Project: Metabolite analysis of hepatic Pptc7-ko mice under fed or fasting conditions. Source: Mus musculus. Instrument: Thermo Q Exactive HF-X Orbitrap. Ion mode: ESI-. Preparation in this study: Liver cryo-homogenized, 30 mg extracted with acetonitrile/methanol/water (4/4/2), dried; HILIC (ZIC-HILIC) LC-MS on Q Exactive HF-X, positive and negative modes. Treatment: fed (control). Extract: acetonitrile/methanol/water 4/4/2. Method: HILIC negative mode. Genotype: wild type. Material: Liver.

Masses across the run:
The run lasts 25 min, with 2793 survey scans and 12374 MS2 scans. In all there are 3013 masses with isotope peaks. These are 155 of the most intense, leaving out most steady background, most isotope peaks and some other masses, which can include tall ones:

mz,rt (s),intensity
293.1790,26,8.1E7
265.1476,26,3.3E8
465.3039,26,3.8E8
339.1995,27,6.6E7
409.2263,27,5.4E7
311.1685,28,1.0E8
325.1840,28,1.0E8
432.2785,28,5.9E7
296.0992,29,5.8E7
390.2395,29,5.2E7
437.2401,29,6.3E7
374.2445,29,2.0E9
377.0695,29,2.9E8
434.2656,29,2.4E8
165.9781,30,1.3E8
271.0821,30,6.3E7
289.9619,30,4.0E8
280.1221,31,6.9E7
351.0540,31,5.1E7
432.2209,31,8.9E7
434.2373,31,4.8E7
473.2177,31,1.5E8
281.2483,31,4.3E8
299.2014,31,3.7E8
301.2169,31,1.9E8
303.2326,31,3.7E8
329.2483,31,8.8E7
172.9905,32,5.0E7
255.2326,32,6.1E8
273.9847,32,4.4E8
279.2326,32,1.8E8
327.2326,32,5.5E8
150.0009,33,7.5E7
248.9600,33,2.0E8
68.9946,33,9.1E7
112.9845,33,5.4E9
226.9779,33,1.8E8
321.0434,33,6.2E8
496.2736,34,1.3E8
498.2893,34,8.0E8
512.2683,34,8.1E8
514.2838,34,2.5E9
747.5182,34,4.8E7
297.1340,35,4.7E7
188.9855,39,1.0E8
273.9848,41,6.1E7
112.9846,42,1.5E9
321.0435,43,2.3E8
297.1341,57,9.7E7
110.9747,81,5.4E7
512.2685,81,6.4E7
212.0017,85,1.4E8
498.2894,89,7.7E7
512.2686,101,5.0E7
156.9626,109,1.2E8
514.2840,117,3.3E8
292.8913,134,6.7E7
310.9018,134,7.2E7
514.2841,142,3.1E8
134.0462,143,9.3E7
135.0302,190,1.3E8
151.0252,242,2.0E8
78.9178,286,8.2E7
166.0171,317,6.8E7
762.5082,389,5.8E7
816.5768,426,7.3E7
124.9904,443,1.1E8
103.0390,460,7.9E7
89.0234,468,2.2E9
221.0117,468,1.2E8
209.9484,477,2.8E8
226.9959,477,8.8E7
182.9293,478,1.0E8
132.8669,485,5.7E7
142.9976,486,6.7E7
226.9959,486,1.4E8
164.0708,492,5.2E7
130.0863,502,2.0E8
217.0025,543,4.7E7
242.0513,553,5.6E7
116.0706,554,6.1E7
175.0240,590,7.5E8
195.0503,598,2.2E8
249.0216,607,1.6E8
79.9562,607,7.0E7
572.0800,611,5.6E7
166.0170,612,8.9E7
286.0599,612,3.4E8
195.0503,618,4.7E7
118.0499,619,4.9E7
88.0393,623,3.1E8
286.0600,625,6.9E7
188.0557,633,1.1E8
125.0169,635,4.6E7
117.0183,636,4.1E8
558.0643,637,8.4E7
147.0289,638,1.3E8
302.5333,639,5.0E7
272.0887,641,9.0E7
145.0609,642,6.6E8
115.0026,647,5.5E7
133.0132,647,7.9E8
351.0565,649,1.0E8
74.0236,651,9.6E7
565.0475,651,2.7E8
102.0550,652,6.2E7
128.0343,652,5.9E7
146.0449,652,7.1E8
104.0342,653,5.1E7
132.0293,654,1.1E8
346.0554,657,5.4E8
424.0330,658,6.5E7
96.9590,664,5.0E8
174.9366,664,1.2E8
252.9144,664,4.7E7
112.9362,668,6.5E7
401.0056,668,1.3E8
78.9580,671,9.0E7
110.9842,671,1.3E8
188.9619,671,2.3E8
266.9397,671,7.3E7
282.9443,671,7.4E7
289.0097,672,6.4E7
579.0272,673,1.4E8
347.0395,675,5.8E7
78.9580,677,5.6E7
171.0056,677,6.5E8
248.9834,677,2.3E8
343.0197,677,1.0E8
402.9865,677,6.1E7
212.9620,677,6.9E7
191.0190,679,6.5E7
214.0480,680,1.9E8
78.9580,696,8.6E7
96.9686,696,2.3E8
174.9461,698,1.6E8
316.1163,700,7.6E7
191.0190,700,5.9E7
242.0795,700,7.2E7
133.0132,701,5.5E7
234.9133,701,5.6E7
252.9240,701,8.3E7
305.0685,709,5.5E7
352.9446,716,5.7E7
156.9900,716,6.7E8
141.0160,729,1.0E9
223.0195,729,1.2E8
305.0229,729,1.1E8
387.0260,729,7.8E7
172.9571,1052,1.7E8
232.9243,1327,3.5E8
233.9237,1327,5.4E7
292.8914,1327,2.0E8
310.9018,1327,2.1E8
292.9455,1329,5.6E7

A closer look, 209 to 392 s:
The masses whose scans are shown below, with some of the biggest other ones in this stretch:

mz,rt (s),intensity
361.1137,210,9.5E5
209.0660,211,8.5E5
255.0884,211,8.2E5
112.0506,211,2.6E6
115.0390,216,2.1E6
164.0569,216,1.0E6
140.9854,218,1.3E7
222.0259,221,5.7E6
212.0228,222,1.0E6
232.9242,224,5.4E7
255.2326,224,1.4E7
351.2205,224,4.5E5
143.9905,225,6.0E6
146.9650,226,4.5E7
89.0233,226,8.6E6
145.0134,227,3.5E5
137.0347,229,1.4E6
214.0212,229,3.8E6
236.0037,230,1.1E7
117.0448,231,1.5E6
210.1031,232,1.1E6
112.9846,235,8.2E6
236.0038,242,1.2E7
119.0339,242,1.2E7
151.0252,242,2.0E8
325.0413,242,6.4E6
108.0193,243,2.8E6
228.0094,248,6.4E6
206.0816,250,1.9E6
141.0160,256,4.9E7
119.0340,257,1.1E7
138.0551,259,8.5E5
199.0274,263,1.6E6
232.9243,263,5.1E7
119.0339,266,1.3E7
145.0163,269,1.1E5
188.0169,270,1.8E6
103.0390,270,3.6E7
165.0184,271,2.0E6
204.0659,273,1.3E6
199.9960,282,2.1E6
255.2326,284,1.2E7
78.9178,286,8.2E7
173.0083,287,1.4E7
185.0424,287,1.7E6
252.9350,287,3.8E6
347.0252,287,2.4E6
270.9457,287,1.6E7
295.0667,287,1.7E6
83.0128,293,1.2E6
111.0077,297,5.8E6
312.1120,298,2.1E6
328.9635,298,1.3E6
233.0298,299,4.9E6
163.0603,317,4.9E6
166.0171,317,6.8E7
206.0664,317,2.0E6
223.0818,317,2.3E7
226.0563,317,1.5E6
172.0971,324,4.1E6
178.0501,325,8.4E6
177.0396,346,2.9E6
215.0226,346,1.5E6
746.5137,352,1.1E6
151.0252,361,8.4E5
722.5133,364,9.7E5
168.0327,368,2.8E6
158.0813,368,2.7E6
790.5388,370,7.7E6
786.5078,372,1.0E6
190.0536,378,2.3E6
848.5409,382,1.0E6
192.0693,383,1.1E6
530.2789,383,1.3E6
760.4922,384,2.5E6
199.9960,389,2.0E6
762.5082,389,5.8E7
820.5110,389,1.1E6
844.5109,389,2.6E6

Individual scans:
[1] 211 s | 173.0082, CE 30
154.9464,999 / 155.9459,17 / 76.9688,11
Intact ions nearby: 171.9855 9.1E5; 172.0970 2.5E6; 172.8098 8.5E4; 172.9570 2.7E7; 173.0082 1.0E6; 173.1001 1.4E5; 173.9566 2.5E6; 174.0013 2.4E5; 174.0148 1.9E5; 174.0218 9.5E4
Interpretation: Tentative composition C5H2N4NaO2-. Another ion of the same compound would help confirm this. Some main peaks are unassigned, so the spectrum may be mixed. The spectrum may be mixed.

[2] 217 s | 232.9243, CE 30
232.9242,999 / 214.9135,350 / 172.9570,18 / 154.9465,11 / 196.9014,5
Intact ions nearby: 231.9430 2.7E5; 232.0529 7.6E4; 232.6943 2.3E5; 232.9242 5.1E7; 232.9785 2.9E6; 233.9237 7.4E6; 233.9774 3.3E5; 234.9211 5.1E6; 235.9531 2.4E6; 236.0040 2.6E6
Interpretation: Reads as inorganic or metal-containing ion. (p = 0.80)

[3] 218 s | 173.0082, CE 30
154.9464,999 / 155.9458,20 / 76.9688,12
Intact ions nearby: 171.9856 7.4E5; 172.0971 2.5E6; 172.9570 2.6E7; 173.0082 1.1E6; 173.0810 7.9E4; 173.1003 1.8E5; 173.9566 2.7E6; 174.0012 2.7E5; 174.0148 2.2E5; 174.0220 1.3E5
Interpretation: Tentative composition C5H2N4NaO2-. Another ion of the same compound would help confirm this. Some main peaks are unassigned, so the spectrum may be mixed. The spectrum may be mixed.

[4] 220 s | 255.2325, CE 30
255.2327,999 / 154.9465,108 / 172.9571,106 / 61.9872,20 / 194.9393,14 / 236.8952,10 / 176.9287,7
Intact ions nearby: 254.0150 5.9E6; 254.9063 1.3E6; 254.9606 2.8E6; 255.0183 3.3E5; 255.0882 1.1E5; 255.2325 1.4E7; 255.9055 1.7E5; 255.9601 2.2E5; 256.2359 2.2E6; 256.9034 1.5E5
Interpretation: Tentative composition C16H31O2-.

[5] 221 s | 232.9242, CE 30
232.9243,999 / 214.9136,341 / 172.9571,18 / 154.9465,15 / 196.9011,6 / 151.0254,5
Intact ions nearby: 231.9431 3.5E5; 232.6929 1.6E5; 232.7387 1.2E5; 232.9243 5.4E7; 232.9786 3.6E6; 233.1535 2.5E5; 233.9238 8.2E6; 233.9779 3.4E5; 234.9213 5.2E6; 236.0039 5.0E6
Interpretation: Reads as inorganic or metal-containing ion. (p = 0.80)

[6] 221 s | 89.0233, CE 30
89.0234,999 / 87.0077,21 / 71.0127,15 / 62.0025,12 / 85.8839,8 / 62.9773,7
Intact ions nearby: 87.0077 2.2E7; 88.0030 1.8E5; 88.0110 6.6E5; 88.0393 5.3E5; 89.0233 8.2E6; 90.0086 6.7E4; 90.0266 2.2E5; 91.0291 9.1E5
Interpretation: C3H5O3-; most likely C3H6O3 as [M-H]-. No structure assigned.

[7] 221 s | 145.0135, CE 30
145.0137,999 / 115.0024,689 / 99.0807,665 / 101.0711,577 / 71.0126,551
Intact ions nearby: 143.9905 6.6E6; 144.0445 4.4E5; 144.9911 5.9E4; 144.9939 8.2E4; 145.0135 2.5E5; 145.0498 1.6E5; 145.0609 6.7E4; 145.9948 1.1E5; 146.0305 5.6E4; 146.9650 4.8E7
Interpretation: Tentative composition C5H5O5-. The spectrum may be mixed.

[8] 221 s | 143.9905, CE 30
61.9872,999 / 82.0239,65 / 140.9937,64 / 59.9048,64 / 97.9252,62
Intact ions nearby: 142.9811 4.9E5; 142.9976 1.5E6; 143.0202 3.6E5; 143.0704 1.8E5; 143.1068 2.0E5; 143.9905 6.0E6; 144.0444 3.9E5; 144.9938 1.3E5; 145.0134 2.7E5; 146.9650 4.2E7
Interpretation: Reads as inorganic or metal-containing ion. (p = 0.65)

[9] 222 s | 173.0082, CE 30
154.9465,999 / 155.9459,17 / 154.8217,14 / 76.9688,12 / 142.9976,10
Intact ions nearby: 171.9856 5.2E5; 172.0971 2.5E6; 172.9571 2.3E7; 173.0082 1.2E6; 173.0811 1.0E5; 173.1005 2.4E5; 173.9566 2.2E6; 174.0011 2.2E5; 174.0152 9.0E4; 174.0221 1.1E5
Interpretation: Tentative composition C5H2N4NaO2-. Another ion of the same compound would help confirm this. Some main peaks are unassigned, so the spectrum may be mixed. The spectrum may be mixed.

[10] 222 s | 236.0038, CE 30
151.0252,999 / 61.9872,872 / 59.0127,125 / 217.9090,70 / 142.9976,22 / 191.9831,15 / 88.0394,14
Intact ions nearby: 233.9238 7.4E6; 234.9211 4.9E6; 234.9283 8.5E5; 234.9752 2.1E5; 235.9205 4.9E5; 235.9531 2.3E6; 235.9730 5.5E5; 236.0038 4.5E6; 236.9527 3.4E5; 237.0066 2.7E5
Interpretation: Ranked ion formulas (unconfirmed): C7H10NO4S2-, score 0.27.

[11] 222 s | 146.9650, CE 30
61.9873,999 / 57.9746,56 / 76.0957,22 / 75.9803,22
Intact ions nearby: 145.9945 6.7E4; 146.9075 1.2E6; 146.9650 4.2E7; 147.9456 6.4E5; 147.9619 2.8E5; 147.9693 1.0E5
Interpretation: Reads as inorganic or metal-containing ion. (p = 0.65)

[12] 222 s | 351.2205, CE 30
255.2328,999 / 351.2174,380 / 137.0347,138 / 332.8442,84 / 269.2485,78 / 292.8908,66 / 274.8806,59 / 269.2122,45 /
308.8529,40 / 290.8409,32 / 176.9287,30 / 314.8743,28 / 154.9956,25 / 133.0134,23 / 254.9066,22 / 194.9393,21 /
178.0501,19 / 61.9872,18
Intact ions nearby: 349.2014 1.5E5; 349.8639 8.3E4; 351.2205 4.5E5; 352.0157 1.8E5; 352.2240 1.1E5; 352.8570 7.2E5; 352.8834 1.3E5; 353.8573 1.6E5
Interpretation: Ranked ion formulas (unconfirmed): C17H35O5S-, score 0.09.

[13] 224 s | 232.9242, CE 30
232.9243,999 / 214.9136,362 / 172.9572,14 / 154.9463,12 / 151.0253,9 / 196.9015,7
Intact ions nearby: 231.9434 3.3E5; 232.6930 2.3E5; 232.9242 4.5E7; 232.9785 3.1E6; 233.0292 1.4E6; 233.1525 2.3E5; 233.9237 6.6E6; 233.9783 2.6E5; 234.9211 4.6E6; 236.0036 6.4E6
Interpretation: Reads as inorganic or metal-containing ion. (p = 0.80)

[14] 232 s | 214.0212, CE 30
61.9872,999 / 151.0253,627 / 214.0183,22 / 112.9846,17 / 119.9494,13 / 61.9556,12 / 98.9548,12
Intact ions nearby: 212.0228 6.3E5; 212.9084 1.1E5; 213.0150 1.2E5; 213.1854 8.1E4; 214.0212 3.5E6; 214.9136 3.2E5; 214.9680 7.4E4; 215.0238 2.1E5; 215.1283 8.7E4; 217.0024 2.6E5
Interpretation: Ranked ion formulas (unconfirmed): C5H12NO4S2-, score 0.43.

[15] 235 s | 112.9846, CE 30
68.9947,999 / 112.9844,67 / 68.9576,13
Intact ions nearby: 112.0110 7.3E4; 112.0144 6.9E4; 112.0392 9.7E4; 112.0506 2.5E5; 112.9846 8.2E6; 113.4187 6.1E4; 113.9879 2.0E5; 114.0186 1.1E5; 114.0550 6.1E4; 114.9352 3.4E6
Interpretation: Likely Trifluoroacetic acid, O=C(O)C(F)(F)F (C2HF3O2, [M-H]-). (p = 0.77). Class: Carboxylic acids and derivatives. A better scan would help confirm this.
Ranked candidates for C2HF3O2 [M-H]-:
- Trifluoroacetic acid, O=C(O)C(F)(F)F: 0.77
- none of these: 0.23
Peak formulas, by exact mass:
- m/z 68.9947 CF3- (loss of CO2)
- m/z 112.9844 C2F3O2- precursor

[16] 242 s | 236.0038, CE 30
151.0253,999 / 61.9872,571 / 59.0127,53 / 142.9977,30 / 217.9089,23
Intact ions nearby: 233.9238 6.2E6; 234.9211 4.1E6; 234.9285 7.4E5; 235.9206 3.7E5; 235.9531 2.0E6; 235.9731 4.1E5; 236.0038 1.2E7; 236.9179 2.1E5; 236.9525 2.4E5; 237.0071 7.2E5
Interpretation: Ranked ion formulas (unconfirmed): C7H10NO4S2-, score 0.26.

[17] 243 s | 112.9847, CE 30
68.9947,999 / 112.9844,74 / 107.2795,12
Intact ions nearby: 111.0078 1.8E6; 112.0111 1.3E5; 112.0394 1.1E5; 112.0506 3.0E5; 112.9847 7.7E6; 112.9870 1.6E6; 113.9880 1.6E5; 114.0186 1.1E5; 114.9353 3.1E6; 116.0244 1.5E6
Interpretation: Likely Trifluoroacetic acid, O=C(O)C(F)(F)F (C2HF3O2, [M-H]-). A better scan would help confirm this. (p = 0.77).
Ranked candidates for C2HF3O2 [M-H]-:
- Trifluoroacetic acid, O=C(O)C(F)(F)F: 0.77
- none of these: 0.23
Peak formulas, by exact mass:
- m/z 68.9947 CF3- (loss of CO2)
- m/z 112.9844 C2F3O2- precursor

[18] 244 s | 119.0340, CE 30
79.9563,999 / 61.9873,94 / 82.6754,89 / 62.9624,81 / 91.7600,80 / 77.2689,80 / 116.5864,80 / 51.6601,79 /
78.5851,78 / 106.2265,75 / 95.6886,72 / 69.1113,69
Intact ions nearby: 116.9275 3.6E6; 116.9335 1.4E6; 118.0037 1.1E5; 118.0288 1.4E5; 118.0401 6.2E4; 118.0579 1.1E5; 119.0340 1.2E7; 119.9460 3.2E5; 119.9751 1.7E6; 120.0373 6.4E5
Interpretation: Tentative composition C4H7O4-. A better scan would help confirm this. Some main peaks are unassigned, so the spectrum may be mixed.

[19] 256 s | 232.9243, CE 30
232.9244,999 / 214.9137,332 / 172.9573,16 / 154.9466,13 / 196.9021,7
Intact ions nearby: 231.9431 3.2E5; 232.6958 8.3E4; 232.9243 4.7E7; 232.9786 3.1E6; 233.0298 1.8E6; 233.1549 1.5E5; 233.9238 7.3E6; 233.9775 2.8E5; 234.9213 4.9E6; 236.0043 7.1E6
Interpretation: Reads as inorganic or metal-containing ion. (p = 0.80)

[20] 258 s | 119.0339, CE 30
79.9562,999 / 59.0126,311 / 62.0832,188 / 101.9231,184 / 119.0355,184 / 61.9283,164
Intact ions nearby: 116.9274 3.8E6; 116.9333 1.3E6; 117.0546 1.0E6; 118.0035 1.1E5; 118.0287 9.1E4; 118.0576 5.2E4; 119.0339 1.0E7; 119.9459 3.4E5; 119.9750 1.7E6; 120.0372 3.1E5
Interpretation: Neutral losses: C2H4O2 to 59.0126.

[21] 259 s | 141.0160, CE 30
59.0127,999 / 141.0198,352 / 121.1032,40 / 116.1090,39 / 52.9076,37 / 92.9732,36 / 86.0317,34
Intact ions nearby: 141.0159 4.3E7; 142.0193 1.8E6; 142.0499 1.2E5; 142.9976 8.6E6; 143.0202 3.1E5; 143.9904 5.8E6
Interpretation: Tentative composition C4H6NaO4-. Another ion of the same compound would help confirm this. (p = 0.53).
Peak formulas, by exact mass:
- m/z 59.0127 C2H3O2- (loss of C2H3NaO2)

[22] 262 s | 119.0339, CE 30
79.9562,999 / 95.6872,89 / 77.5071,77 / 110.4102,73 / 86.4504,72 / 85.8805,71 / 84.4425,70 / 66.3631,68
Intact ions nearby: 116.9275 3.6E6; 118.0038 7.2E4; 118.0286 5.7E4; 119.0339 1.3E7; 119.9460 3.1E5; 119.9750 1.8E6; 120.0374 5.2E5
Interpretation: Tentative composition C4H7O4-. A better scan would help confirm this. Some main peaks are unassigned, so the spectrum may be mixed.

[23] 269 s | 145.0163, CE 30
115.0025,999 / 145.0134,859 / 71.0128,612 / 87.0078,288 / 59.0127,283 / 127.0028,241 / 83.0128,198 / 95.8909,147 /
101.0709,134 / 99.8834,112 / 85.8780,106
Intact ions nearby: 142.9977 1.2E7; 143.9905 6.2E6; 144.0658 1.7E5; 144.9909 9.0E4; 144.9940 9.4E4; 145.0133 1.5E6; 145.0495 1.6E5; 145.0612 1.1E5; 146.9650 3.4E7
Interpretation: Not annotated. The spectrum may be mixed.

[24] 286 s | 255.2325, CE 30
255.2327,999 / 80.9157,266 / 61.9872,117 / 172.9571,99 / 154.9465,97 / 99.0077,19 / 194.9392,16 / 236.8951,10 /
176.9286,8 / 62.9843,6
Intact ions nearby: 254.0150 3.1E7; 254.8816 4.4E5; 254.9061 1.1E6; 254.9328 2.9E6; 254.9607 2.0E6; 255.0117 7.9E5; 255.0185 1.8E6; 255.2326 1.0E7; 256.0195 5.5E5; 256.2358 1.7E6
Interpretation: Tentative composition C16H31O2-. The call may need more than this one scan.

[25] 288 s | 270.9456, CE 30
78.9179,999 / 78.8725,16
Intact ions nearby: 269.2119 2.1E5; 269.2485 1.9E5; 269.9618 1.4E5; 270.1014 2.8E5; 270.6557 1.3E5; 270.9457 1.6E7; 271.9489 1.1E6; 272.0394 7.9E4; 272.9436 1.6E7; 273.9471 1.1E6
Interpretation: Tentative composition C6H8BrO7-. (p = 0.51).
Ranked candidates for C6H9BrO7 [M-H]-:
- 6-bromo-2,3,4,5-tetrahydroxy-6-oxohexanoic acid, O=C(O)C(O)C(O)C(O)C(O)C(=O)Br: 0.41
- none of these: 0.59
Peak formulas, by exact mass:
- m/z 78.9179 Br-

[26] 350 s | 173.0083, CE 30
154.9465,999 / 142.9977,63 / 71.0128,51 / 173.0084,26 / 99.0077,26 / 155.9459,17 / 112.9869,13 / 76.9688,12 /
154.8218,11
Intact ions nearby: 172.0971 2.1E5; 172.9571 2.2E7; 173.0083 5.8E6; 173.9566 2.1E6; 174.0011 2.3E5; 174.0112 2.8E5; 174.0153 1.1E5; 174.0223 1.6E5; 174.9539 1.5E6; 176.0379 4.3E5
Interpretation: Tentative composition C6H5O6-. The call may need more than this one scan. Some main peaks are unassigned, so the spectrum may be mixed. The spectrum may be mixed.

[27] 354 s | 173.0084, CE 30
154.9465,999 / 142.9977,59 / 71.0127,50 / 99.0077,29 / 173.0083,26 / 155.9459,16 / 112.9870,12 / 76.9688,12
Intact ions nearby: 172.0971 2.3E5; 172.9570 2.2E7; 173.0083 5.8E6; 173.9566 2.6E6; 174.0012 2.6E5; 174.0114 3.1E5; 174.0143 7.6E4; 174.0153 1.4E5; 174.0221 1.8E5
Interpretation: Tentative composition C6H5O6-. The call may need more than this one scan. Some main peaks are unassigned, so the spectrum may be mixed. The spectrum may be mixed.

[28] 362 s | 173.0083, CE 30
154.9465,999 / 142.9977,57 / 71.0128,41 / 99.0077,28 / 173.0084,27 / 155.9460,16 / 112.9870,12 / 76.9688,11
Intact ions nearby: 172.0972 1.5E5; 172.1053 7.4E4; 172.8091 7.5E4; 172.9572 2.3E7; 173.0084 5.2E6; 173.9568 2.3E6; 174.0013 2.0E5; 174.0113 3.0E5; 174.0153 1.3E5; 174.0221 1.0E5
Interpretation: Tentative composition C6H5O6-. The call may need more than this one scan. Some main peaks are unassigned, so the spectrum may be mixed. The spectrum may be mixed.

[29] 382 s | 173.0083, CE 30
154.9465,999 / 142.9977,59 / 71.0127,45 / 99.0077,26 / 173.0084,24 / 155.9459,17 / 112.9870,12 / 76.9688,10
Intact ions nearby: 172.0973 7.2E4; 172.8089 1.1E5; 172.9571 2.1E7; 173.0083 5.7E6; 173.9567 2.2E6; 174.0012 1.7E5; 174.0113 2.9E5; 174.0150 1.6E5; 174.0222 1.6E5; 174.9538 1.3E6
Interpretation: Tentative composition C6H5O6-. The call may need more than this one scan. Some main peaks are unassigned, so the spectrum may be mixed. The spectrum may be mixed.

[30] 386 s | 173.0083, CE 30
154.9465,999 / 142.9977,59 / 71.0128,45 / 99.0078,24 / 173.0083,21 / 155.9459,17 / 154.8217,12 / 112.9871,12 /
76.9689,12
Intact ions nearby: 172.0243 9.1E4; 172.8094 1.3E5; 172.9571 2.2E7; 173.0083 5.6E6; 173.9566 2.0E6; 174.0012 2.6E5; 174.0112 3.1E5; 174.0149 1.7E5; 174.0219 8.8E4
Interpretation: Tentative composition C6H5O6-. May be an in-source fragment. Some main peaks are unassigned, so the spectrum may be mixed. The spectrum may be mixed.

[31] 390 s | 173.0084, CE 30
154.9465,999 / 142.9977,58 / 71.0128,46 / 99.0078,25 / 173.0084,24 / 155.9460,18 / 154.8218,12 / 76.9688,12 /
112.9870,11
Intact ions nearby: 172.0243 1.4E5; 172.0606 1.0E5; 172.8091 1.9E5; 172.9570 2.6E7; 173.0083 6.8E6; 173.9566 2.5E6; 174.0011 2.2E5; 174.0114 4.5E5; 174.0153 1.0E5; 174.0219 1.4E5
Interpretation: Tentative composition C6H5O6-. May be an in-source fragment. Some main peaks are unassigned, so the spectrum may be mixed. The spectrum may be mixed.

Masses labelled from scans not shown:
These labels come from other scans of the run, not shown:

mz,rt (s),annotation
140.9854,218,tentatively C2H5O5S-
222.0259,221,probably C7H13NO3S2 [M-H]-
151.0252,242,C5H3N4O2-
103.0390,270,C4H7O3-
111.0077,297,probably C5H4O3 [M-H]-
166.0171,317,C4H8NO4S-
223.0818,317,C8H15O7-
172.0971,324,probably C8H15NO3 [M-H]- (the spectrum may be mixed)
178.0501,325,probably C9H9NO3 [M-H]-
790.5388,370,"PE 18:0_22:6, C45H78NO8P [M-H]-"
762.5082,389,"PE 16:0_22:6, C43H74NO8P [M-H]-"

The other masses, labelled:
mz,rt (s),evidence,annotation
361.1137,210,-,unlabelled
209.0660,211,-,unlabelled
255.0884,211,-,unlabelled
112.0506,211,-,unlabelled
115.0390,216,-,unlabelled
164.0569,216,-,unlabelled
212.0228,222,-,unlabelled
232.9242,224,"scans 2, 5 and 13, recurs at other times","probably an inorganic or metal-containing ion (perhaps background, or a peak's tail)"
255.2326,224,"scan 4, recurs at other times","tentatively C16H31O2- (perhaps background, or a peak's tail)"
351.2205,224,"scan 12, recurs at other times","unlabelled (perhaps background, or a peak's tail)"
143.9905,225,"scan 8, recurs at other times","probably an inorganic or metal-containing ion (perhaps background, or a peak's tail)"
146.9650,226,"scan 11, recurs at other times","probably an inorganic or metal-containing ion (perhaps background, or a peak's tail)"
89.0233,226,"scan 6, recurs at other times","probably C3H6O3 [M-H]- (perhaps background, or a peak's tail)"
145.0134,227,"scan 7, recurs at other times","tentatively C5H5O5- (the spectrum may be mixed) (perhaps background, or a peak's tail)"
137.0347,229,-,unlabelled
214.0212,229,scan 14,unlabelled
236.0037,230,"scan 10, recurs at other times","unlabelled (perhaps background, or a peak's tail)"
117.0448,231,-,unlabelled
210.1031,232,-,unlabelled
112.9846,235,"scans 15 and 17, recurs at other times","likely Trifluoroacetic acid, C2HF3O2 [M-H]-, usually a lab contaminant (perhaps background, or a peak's tail)"
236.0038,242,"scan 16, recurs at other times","unlabelled (perhaps background, or a peak's tail)"
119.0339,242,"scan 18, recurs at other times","tentatively C4H7O4- (the spectrum may be mixed) (perhaps background, or a peak's tail)"
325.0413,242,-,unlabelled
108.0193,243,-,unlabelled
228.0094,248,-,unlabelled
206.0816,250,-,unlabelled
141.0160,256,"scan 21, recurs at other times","tentatively C4H6NaO4- (perhaps background, or a peak's tail)"
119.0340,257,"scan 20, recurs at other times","unlabelled (perhaps background, or a peak's tail)"
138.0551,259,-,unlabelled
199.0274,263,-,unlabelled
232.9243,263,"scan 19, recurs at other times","probably an inorganic or metal-containing ion (perhaps background, or a peak's tail)"
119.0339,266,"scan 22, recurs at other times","tentatively C4H7O4- (the spectrum may be mixed) (perhaps background, or a peak's tail)"
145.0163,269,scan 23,unlabelled
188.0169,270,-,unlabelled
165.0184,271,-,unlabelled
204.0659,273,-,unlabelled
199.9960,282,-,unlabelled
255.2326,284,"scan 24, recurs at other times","tentatively C16H31O2- (perhaps background, or a peak's tail)"
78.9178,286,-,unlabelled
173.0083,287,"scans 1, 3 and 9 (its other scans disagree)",tentatively C5H2N4NaO2- (the spectrum may be mixed)
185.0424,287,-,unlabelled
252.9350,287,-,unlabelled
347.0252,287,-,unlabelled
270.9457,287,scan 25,tentatively C6H8BrO7-
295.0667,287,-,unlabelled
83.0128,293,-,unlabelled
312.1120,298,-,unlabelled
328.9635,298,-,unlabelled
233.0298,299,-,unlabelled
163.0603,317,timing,probably [M-H]- of the molecule that gives 223.0818 (C6H12O5)
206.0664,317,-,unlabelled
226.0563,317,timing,probably [M+NO3]- of the molecule that gives 223.0818 (C6H12O5)
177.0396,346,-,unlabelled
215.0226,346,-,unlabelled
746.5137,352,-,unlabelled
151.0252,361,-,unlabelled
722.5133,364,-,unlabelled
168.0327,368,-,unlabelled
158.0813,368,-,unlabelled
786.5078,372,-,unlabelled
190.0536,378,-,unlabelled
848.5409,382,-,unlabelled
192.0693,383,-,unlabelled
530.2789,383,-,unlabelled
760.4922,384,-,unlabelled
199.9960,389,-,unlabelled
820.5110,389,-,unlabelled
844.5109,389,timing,probably [M-H+CH3COONa]- of the molecule that gives 762.5082 (PE 16:0_22:6)

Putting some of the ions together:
- At 317 s, 3 masses probably come from one molecule, C6H12O5: 223.0818 [M+CH3COO]-, 163.0603 [M-H]- and 226.0563 [M+NO3]-.
- At 389 s, 2 masses probably come from one molecule, PE 16:0_22:6 (C43H74NO8P): 762.5082 [M-H]- and 844.5109 [M-H+CH3COONa]-.